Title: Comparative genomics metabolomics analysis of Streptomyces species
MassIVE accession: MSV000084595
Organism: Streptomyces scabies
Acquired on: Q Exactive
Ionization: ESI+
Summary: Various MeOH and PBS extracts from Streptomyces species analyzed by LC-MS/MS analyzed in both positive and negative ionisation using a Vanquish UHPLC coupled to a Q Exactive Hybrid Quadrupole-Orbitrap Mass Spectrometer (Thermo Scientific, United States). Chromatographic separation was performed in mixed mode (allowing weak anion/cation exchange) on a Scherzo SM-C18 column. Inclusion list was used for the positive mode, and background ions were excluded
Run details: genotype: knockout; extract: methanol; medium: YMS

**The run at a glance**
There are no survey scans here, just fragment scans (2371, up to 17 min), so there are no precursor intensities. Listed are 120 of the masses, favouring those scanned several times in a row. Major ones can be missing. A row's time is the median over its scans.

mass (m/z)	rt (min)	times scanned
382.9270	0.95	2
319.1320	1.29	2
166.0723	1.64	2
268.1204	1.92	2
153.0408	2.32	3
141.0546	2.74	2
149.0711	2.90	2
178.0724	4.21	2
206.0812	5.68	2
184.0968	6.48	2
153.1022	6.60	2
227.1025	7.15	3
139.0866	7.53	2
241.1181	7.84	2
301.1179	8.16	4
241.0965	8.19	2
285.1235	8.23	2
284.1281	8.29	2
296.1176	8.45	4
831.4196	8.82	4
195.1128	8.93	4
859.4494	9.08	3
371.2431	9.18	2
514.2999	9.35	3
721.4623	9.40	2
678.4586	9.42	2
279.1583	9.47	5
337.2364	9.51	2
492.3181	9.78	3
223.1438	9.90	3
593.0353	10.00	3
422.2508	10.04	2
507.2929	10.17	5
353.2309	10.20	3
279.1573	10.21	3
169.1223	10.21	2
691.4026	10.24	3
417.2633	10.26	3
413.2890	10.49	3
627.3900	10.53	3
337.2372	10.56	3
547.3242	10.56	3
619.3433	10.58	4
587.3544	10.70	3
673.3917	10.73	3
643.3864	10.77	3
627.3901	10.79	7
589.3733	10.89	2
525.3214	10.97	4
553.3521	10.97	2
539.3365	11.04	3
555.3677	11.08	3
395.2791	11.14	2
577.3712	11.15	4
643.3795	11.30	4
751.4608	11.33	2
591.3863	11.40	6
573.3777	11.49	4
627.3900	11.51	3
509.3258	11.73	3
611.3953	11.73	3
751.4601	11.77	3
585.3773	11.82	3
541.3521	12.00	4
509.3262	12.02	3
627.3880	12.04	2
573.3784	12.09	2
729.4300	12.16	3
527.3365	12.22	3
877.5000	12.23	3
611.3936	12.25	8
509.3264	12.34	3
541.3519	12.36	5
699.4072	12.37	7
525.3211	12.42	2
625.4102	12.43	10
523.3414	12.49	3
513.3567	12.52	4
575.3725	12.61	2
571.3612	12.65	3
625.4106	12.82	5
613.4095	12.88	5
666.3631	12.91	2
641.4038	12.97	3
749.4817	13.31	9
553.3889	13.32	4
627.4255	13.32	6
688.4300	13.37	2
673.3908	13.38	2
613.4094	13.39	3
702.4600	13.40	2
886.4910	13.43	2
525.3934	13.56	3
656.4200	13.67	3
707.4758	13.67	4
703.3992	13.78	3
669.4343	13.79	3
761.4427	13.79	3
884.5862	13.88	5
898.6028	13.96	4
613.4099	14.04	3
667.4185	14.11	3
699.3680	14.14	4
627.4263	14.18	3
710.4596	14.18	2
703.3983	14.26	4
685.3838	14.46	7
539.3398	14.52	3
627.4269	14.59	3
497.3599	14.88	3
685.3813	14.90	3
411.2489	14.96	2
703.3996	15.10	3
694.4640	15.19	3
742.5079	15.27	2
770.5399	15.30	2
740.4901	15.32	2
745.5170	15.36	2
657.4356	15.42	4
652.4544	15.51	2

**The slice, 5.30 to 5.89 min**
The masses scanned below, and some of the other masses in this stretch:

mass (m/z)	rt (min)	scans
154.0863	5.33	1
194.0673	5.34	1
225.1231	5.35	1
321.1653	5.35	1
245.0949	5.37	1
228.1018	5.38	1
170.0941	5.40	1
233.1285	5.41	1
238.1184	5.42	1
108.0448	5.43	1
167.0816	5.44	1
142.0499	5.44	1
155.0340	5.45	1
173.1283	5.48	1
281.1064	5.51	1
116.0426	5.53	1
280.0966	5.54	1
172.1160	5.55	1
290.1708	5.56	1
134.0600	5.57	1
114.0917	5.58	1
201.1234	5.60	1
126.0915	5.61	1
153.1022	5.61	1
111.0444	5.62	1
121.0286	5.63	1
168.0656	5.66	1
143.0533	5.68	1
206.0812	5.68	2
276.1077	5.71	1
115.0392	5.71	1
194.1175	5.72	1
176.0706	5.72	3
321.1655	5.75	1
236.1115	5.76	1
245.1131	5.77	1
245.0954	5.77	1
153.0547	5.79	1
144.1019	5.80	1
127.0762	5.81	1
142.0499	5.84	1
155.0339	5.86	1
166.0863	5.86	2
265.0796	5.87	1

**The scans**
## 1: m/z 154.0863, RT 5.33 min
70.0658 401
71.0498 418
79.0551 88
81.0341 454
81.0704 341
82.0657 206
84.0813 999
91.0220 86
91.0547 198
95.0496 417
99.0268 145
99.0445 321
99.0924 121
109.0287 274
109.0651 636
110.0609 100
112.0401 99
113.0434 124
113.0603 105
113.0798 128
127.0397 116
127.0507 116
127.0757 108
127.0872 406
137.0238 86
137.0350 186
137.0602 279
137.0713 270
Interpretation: Composition C8H12NO2+; not identified further. Confidence 1.00.
Peak assignments:
137.0602 C8H9O2+ (NH3 lost)
127.0757 C7H11O2+ (HCN lost)
113.0603 C6H9O2+ (C2H3N lost)
112.0401 C5H6NO2+ (C3H6 lost)
110.0609 C6H8NO+ (C2H4O lost)
109.0651 C7H9O+ (CH3NO lost)
109.0287 C6H5O2+ (C2H7N lost)
99.0445 C5H7O2+ (C3H5N lost)
95.0496 C6H7O+ (C2H5NO lost)
91.0547 C7H7+ (CH5NO2 lost)
84.0813 C5H10N+ (C3H2O2 lost)
82.0657 C5H8N+ (C3H4O2 lost)
81.0704 C6H9+ (C2H3NO2 lost)
81.0341 C5H5O+ (C3H7NO lost)
79.0551 C6H7+ (C2H5NO2 lost)
71.0498 C4H7O+ (C4H5NO lost)
70.0658 C4H8N+ (C4H4O2 lost)

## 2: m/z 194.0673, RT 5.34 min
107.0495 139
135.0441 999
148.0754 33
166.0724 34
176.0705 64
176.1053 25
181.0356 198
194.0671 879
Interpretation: Composition C7H8N5O2+; not identified further. Another ion of the same compound would help confirm this.

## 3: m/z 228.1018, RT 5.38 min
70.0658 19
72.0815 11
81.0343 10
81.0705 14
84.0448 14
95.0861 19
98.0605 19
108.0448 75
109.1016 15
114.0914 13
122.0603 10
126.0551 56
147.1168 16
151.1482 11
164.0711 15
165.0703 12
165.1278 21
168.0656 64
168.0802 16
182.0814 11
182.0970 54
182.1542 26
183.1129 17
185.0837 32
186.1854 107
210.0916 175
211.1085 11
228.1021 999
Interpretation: Ion C14H14NO2+, likely [M+H]+ of C14H13NO2; structure open. Confidence 0.84.
Peak assignments:
228.1021 precursor
210.0916 C14H12NO+ (H2O lost)
185.0837 C12H11NO+•
182.0970 C13H12N+ (CH2O2 lost)
168.0802 C12H10N+ (C2H4O2 lost)
165.0703 C13H9+ (CH5NO2 lost)
164.0711 C9H10NO2+ (C5H4 lost)
126.0551 C6H8NO2+
122.0603 C7H8NO+
108.0448 C6H6NO+
98.0605 C5H8NO+
84.0448 C4H6NO+
81.0705 C6H9+
81.0343 C5H5O+
70.0658 C4H8N+

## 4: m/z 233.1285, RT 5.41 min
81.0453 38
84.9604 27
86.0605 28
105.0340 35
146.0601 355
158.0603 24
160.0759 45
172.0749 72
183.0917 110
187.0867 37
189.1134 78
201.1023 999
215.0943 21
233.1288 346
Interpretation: Composition C13H17N2O2+; not identified further. Confidence 0.99.
Peak assignments:
233.1288 precursor
201.1023 C12H13N2O+ (CH4O lost)
183.0917 C12H11N2+
160.0759 C10H10NO+ (C3H7NO lost)
146.0601 C9H8NO+ (C4H9NO lost)

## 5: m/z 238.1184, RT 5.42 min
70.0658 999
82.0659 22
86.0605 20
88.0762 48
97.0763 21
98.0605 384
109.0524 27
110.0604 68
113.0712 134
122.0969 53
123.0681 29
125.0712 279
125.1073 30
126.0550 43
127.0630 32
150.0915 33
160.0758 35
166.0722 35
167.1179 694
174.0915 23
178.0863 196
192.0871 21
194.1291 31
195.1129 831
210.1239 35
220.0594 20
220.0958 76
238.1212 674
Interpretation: Mass differences fit HNCO to 195.1129. Fragments with one fitting formula: 167.1179 C9H15N2O+, 125.0712 C6H9N2O+, 122.0969 C8H12N+, 113.0712 C5H9N2O+, 110.0604 C6H8NO+, 98.0605 C5H8NO+.

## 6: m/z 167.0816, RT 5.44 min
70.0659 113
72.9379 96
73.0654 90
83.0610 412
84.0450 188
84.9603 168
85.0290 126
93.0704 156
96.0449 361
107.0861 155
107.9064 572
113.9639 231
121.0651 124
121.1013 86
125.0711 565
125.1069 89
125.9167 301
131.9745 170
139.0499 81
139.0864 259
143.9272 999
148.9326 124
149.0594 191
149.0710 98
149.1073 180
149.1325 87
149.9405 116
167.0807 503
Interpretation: Ion formula probably C8H11N2O2+.

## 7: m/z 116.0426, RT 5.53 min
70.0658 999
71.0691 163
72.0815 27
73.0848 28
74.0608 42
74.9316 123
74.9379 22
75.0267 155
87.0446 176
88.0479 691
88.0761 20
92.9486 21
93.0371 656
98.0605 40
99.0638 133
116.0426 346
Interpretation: Mass differences fit CO to 88.0479.

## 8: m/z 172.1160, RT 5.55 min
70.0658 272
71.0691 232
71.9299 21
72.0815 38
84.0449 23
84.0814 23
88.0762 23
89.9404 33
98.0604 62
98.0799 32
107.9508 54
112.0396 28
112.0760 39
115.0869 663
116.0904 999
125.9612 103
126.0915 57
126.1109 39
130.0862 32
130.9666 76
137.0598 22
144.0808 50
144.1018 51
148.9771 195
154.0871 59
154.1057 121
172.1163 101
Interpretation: Mass differences fit H2O to 154.1057.

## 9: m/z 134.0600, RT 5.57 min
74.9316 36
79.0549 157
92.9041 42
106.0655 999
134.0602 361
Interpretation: Composition C8H8NO+; not identified further. Confidence 1.00.
Peak assignments:
134.0602 precursor
106.0655 C7H8N+ (CO lost)
79.0549 C6H7+ (C2HNO lost)

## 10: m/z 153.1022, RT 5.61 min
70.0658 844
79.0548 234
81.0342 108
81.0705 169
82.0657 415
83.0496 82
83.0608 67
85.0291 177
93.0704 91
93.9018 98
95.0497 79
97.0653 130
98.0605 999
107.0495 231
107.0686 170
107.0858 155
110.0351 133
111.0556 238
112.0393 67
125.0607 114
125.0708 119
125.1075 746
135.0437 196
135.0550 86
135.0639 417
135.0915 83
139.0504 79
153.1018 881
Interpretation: Ion C8H13N2O+, likely [M+H]+ of C8H12N2O; structure open. Confidence 0.72.
Peak assignments:
153.1018 precursor
135.0915 C8H11N2+ (H2O lost)
125.1075 C7H13N2+ (CO lost)
125.0708 C6H9N2O+ (C2H4 lost)
111.0556 C5H7N2O+ (C3H6 lost)
107.0495 C7H7O+ (CH6N2 lost)
98.0605 C5H8NO+ (C3H5N lost)
97.0653 C6H9O+ (C2H4N2 lost)
95.0497 C6H7O+ (C2H6N2 lost)
93.0704 C7H9+ (CH4N2O lost)
83.0608 C4H7N2+ (C4H6O lost)
83.0496 C5H7O+ (C3H6N2 lost)
82.0657 C5H8N+ (C3H5NO lost)
81.0705 C6H9+ (C2H4N2O lost)
81.0342 C5H5O+ (C3H8N2 lost)
79.0548 C6H7+ (C2H6N2O lost)
70.0658 C4H8N+ (C4H5NO lost)

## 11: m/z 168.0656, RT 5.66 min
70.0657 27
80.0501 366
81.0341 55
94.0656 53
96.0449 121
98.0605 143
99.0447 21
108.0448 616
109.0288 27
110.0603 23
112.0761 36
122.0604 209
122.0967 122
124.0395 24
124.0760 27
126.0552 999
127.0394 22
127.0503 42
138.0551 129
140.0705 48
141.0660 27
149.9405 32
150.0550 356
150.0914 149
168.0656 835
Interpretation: Composition C8H10NO3+; not identified further. Confidence 1.00.
Peak assignments:
168.0656 precursor
150.0550 C8H8NO2+ (H2O lost)
140.0705 C7H10NO2+ (CO lost)
138.0551 C7H8NO2+ (CH2O lost)
126.0552 C6H8NO2+ (C2H2O lost)
122.0604 C7H8NO+ (CH2O2 lost)
108.0448 C6H6NO+ (C2H4O2 lost)
98.0605 C5H8NO+ (C3H2O2 lost)
96.0449 C5H6NO+ (C3H4O2 lost)
94.0656 C6H8N+ (C2H2O3 lost)
81.0341 C5H5O+ (C3H5NO2 lost)
80.0501 C5H6N+ (C3H4O3 lost)

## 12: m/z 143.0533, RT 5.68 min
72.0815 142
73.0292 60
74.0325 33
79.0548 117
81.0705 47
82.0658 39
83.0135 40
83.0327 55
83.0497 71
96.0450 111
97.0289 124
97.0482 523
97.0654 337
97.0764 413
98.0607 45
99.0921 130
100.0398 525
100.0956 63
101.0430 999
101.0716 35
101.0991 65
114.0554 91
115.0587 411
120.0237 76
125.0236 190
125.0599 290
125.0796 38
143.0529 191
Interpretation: Composition C6H8NO3+; not identified further. What was isolated is the M+1 isotope of that ion.

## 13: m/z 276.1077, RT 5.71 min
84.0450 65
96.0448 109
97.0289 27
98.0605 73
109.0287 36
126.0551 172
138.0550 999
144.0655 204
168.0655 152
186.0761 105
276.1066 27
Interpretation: Composition C11H18NO7+; not identified further. Confidence 1.00. Likely class: Organooxygen compounds.
Peak assignments:
276.1066 precursor
186.0761 C8H12NO4+ (C3H6O3 lost)
168.0655 C8H10NO3+
144.0655 C6H10NO3+
138.0550 C7H8NO2+
126.0551 C6H8NO2+
98.0605 C5H8NO+
96.0448 C5H6NO+
84.0450 C4H6NO+

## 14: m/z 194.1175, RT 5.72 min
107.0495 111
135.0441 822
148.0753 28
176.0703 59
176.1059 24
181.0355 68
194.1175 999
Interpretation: Composition C11H16NO2+; not identified further. Confidence 1.00.
Peak assignments:
194.1175 precursor
135.0441 C8H7O2+ (C3H9N lost)
107.0495 C7H7O+ (C4H9NO lost)

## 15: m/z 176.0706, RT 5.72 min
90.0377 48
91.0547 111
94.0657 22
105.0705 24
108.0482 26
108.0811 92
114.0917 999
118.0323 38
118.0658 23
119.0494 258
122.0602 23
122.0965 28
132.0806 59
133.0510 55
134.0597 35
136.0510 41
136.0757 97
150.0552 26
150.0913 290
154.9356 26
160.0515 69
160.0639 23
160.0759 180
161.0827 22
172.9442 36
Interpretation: Composition C10H10NO2+; not identified further. A better scan would help confirm this. Much of the strong signal is not assigned to this ion.

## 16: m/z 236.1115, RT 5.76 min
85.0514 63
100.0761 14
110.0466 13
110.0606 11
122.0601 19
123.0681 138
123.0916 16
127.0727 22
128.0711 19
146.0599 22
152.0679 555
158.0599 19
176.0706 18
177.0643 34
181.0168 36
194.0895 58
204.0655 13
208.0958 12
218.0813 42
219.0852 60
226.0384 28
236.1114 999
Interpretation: Likely Nc1nc(N)nc(Nc2nc(N)nc(N)n2)n1 (C6H9N11, [M+H]+). Confidence 0.72.
Structure candidates for C6H9N11 [M+H]+, most likely first:
Nc1nc(N)nc(Nc2nc(N)nc(N)n2)n1: 72%
not listed: 28%

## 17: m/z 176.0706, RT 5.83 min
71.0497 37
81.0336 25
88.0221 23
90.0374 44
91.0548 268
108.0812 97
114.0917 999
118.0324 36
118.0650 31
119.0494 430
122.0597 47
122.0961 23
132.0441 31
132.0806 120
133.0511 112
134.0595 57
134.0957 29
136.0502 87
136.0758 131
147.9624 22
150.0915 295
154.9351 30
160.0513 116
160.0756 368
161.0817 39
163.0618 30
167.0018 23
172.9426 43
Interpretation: Composition C10H10NO2+; not identified further. A better scan would help confirm this.

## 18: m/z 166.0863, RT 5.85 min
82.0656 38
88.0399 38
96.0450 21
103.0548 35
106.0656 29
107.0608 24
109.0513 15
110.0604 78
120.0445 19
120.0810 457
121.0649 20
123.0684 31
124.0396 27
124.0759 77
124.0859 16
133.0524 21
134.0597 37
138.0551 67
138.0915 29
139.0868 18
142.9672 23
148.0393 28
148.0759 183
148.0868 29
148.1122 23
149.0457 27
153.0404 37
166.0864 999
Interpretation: Ion C9H12NO2+, likely [M+H]+ of C9H11NO2; structure open. A better scan would help confirm this. Confidence 0.92.
Peak assignments:
166.0864 precursor
148.0759 C9H10NO+ (H2O lost)
138.0915 C8H12NO+ (CO lost)
138.0551 C7H8NO2+ (C2H4 lost)
134.0597 C8H8NO+ (CH4O lost)
124.0759 C7H10NO+ (C2H2O lost)
124.0396 C6H6NO2+ (C3H6 lost)
121.0649 C8H9O+ (CH3NO lost)
120.0810 C8H10N+ (CH2O2 lost)
120.0445 C7H6NO+ (C2H6O lost)
110.0604 C6H8NO+ (C3H4O lost)
106.0656 C7H8N+ (C2H4O2 lost)
103.0548 C8H7+ (CH5NO2 lost)
96.0450 C5H6NO+ (C4H6O lost)
88.0399 C3H6NO2+ (C6H6 lost)
82.0656 C5H8N+ (C4H4O2 lost)
Structure candidates for C9H11NO2 [M+H]+, most likely first:
Phenylalanine, NC(Cc1ccccc1)C(=O)O: 40%
not listed: 60%

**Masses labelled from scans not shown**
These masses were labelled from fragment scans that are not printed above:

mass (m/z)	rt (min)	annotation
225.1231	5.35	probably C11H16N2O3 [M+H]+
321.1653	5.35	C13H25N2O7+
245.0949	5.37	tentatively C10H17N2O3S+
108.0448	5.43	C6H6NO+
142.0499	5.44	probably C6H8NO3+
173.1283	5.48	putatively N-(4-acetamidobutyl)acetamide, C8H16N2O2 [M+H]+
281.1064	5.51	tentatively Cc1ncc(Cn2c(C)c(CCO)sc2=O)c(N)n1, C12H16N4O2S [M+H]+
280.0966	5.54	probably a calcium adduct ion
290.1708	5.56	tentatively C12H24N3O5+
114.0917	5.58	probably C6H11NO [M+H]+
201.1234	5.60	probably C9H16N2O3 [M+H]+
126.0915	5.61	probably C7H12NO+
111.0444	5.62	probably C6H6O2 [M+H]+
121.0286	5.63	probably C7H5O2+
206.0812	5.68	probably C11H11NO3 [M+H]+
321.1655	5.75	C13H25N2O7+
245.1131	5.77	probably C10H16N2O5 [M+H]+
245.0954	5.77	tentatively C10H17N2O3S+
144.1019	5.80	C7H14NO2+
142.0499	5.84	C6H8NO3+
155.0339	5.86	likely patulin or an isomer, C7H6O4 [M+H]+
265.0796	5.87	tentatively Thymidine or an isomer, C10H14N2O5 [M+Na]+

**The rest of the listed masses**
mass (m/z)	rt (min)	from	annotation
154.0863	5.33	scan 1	C8H12NO2+
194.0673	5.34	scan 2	probably C7H8N5O2+
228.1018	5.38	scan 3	probably C14H13NO2 [M+H]+
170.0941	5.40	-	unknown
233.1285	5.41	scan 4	C13H17N2O2+
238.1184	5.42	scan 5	unknown
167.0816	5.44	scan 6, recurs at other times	tentatively C8H11N2O2+ (perhaps background, or a peak's tail)
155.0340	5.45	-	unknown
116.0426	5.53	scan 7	unknown
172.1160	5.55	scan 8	unknown
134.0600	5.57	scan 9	C8H8NO+
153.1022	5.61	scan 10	probably C8H12N2O [M+H]+
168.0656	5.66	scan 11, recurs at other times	C8H10NO3+ (perhaps background, or a peak's tail)
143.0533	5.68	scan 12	perhaps an isotope peak of C6H8NO3+
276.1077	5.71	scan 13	C11H18NO7+
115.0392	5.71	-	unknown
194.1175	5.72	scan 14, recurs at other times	C11H16NO2+ (perhaps background, or a peak's tail)
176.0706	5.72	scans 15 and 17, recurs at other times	probably C10H10NO2+ (the spectrum may be mixed) (perhaps background, or a peak's tail)
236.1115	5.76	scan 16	likely Nc1nc(N)nc(Nc2nc(N)nc(N)n2)n1, C6H9N11 [M+H]+
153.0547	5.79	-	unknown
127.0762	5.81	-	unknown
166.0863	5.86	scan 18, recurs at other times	probably C9H11NO2 [M+H]+ (perhaps background, or a peak's tail)